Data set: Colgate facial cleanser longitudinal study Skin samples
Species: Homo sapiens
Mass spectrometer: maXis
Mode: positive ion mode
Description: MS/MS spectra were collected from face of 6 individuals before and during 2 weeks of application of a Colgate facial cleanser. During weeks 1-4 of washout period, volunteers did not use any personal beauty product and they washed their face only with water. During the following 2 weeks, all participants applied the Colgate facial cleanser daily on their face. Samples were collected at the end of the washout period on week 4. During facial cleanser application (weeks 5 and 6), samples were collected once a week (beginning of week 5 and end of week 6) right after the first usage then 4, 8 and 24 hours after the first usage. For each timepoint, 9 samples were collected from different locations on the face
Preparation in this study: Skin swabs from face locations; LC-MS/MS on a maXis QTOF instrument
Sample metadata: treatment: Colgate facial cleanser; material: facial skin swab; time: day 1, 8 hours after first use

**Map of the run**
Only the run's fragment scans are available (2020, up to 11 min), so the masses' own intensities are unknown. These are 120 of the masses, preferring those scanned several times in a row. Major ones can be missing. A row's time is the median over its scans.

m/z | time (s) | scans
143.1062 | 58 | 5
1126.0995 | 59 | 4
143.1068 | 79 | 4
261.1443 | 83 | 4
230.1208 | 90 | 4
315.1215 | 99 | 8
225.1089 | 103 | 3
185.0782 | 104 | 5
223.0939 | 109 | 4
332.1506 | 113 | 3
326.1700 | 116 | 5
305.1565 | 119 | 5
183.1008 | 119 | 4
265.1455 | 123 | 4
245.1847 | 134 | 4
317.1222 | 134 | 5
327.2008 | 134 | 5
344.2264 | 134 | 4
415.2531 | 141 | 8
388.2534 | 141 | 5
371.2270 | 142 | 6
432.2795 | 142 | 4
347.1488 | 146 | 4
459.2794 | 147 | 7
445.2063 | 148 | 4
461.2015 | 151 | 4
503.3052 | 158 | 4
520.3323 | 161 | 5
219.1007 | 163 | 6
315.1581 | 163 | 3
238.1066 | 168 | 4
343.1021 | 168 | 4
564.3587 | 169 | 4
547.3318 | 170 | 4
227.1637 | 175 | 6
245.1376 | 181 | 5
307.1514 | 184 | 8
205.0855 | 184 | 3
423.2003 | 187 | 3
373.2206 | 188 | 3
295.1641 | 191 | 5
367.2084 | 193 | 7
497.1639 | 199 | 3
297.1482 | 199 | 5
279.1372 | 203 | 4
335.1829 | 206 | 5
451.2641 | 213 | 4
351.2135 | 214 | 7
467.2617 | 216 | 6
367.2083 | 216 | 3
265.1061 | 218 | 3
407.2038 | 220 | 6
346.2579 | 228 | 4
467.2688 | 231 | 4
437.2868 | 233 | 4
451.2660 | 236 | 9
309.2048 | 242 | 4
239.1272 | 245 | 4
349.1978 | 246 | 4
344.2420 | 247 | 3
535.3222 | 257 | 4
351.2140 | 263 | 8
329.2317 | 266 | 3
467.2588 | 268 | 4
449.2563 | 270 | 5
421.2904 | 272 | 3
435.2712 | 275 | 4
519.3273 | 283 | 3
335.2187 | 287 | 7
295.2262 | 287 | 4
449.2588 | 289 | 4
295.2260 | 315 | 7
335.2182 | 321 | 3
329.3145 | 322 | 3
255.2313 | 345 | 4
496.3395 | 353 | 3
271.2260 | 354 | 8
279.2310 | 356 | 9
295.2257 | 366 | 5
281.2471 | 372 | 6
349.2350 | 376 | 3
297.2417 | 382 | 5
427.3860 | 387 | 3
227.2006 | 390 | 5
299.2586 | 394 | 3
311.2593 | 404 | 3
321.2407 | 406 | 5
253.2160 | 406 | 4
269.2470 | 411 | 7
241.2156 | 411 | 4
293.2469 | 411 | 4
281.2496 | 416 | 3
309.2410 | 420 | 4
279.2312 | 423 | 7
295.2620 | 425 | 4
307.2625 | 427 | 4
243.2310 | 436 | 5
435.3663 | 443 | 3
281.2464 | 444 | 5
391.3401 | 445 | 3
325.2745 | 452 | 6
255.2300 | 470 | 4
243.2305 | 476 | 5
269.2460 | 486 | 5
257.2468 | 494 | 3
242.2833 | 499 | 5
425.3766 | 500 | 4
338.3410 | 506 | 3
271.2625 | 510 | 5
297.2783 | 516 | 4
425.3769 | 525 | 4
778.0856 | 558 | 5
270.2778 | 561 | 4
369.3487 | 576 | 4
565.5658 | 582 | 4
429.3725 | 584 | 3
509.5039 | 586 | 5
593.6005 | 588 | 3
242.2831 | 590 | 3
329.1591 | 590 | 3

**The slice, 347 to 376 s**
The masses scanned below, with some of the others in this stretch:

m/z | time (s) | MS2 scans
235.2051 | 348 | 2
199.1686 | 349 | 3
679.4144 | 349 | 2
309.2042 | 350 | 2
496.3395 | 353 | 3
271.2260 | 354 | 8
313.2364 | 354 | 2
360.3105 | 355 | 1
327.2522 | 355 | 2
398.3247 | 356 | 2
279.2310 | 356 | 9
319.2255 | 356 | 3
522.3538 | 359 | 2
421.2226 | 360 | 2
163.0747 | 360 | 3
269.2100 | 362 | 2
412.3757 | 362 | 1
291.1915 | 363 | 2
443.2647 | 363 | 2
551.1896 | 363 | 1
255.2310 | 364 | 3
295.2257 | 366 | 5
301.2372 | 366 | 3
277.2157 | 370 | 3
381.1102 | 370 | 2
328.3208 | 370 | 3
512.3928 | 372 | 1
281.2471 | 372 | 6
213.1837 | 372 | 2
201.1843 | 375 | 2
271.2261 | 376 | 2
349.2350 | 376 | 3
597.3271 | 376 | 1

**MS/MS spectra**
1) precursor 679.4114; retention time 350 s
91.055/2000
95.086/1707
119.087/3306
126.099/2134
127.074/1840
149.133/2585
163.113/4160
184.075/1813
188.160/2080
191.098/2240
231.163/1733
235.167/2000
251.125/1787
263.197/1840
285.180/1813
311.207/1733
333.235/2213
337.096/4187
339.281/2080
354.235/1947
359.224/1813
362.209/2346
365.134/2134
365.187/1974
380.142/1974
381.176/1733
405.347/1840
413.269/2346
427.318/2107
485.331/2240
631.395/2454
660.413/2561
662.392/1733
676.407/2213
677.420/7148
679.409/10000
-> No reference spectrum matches. Formula: undetermined. By mass alone: 91.055 C7H7+. Possible markers: 91.055 (benzyl or tropylium).

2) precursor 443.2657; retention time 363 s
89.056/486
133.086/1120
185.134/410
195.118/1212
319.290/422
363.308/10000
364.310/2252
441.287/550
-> Tentatively CCCCCCCCCCCCOCCOCCOCCOCCOS(=O)(=O)O or a related isomer (C20H42O8S, [M+H]+). This scan alone may not settle the call.
Peaks: 133.086 = C6H13O3+; 185.134 = C11H21S+; 195.118 = C12H19S+; 363.308 = C20H43O5+ (loss of SO3)

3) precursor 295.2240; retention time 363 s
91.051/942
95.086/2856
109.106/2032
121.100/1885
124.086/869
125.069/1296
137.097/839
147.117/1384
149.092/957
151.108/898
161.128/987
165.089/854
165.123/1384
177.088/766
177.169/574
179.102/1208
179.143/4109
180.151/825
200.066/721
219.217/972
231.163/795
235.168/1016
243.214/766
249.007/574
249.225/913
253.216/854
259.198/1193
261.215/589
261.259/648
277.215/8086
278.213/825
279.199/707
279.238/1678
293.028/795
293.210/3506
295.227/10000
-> Tentative composition C18H31O3+.
Peaks: 95.086 = C7H11+; 121.100 = C9H13+ (loss of C9H18O3); 147.117 = C11H15+ (loss of C7H16O3); 165.089 = C10H13O2+ (loss of C8H18O); 179.143 = C12H19O+ (loss of C6H12O2); 235.168 = C15H23O2+ (loss of C3H8O); 253.216 = C16H29O2+ (loss of C2H2O); 277.215 = C18H29O2+ (loss of H2O); 295.227 = precursor

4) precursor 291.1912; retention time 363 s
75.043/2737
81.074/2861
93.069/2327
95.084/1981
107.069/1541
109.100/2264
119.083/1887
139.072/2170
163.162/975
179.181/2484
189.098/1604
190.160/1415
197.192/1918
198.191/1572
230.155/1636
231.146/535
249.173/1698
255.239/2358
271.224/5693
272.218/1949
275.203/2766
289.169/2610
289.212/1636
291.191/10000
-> The ion is C16H28NaO3+. Another ion of the same compound would help confirm this.

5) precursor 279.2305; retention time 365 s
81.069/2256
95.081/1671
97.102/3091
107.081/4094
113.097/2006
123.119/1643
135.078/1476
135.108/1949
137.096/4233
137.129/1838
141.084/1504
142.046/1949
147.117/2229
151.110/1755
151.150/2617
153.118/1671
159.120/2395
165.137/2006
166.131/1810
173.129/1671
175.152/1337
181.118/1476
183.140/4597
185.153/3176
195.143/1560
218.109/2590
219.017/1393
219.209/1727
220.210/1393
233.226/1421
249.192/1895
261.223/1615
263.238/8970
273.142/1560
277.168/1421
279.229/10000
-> The ion is C18H31O2+.

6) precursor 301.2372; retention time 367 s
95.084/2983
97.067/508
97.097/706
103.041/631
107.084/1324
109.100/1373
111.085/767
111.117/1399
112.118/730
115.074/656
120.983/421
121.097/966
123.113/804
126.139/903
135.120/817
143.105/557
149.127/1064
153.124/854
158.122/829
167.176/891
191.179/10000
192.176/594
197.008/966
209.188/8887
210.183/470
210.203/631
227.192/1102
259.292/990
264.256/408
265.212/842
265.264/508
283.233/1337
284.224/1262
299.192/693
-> A weak lead: MG 14:1, C17H32O4, [M+H]+.
Peaks: 95.084 = C7H11+; 107.084 = C8H11+; 109.100 = C8H13+ (loss of C9H20O4); 111.117 = C8H15+ (loss of C9H18O4); 115.074 = C6H11O2+ (loss of C11H22O2); 143.105 = C8H15O2+ (loss of C9H18O2); 191.179 = C14H23+; 209.188 = C14H25O+ (loss of C3H8O3)

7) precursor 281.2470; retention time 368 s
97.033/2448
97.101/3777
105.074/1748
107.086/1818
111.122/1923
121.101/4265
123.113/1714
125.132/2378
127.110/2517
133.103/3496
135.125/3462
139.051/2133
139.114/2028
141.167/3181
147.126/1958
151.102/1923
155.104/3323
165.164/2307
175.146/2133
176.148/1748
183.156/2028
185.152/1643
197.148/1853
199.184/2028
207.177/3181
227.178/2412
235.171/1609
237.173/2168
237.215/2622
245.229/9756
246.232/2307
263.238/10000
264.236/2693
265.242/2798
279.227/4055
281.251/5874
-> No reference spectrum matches. Formula: undetermined. By mass alone: 165.164 C12H21+, 125.132 C9H17+, 121.101 C9H13+, 97.101 C7H13+.

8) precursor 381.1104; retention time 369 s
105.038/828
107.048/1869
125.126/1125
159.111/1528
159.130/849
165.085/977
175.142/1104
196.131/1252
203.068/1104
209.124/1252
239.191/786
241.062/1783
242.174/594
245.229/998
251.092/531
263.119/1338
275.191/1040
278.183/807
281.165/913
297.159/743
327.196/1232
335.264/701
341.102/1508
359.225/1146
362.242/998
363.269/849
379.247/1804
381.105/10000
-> Tentative composition C20H22KO5+. Another ion of the same compound would help confirm this.

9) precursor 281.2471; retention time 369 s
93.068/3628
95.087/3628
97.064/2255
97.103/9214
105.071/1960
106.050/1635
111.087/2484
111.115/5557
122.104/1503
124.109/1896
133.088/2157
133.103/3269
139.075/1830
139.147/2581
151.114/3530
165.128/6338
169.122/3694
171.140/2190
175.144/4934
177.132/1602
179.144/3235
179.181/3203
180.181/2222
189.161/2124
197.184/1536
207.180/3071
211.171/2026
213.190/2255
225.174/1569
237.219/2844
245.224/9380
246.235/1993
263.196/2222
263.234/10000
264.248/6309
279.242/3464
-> A weak lead: FA 18:2, C18H32O2, [M+H]+. Much of the strong signal is not assigned to this ion.

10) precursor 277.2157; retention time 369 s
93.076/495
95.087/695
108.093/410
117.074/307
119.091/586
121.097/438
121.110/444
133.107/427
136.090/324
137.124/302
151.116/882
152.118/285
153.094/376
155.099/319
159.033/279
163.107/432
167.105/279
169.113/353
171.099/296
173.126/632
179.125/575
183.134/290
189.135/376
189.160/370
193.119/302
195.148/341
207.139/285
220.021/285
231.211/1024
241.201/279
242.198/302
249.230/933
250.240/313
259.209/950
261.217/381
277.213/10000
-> The ion is C18H29O2+.

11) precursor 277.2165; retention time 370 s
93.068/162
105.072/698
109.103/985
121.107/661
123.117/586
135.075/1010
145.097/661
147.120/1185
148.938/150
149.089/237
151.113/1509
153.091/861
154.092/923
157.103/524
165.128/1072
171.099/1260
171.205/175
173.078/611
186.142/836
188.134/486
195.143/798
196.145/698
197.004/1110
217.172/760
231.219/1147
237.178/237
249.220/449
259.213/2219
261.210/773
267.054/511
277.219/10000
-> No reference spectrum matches. Formula: undetermined. Precursor loses CO to 249.220. By mass alone: 165.128 C11H17O+, 153.091 C9H13O2+, 123.117 C9H15+.

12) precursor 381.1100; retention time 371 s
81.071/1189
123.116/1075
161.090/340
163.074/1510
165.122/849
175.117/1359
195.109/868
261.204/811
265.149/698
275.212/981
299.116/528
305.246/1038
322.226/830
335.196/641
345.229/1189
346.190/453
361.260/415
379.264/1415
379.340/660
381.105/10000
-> Tentative composition C20H22KO5+. Another ion of the same compound would help confirm this.

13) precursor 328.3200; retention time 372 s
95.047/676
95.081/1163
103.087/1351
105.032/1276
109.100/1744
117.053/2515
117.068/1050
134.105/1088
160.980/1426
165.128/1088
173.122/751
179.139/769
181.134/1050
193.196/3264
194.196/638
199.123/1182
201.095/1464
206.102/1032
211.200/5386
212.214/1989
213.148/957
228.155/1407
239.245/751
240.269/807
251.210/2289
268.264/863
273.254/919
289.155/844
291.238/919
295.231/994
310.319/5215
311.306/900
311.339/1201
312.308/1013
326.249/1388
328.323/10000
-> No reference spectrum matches. Formula: undetermined. By mass alone: 117.053 C5H9O3+, 109.100 C8H13+.

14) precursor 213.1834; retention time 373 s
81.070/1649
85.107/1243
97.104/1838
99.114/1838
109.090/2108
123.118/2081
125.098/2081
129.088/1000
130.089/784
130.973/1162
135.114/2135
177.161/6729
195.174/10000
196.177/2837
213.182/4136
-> The ion is C13H25O2+. This scan alone may not settle the call.

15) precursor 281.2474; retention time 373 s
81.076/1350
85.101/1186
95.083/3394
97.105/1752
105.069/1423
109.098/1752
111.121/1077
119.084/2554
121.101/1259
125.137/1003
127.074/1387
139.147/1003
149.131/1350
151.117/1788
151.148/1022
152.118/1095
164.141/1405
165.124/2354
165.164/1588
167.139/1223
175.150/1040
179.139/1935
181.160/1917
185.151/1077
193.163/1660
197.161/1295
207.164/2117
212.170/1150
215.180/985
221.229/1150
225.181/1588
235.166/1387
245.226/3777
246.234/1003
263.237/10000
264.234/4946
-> A weak lead: FA 18:2, C18H32O2, [M+H]+.

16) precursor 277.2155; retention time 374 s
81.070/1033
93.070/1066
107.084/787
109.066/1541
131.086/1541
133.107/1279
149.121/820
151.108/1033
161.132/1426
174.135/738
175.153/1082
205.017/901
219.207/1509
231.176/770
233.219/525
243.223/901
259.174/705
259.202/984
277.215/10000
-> Likely formula C18H28O2 ([M+H]+, ion C18H29O2+).

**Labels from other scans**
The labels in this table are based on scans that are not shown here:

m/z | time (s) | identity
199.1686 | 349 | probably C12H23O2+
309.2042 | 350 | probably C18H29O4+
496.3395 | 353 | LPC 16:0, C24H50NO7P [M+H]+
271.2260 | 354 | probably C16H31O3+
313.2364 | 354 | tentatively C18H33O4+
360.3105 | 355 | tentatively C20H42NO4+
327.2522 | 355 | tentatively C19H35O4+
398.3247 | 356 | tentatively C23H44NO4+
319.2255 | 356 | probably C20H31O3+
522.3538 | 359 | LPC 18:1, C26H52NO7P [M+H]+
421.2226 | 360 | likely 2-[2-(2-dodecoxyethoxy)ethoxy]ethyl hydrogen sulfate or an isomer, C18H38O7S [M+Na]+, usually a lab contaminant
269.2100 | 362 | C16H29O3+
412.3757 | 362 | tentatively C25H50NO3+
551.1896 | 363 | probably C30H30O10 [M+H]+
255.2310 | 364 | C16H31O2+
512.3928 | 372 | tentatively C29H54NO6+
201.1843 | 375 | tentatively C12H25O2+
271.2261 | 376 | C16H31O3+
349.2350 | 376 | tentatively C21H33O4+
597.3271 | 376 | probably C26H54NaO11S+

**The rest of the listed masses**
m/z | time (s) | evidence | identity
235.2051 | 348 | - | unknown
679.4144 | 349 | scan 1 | unknown
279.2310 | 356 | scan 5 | probably C18H31O2+
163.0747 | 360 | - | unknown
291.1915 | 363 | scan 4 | probably C16H28NaO3+
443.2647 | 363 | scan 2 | tentatively CCCCCCCCCCCCOCCOCCOCCOCCOS(=O)(=O)O or an isomer, C20H42O8S [M+H]+, usually a lab contaminant
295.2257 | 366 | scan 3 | tentatively C18H31O3+
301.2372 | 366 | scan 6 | tentatively MG 14:1, C17H32O4 [M+H]+
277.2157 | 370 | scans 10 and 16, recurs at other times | probably C18H28O2 [M+H]+ (perhaps background, or a peak's tail)
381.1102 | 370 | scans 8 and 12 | tentatively C20H22KO5+
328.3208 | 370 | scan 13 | unknown
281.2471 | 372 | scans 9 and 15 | tentatively FA 18:2, C18H32O2 [M+H]+ (the spectrum may be mixed)
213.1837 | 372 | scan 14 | probably C13H25O2+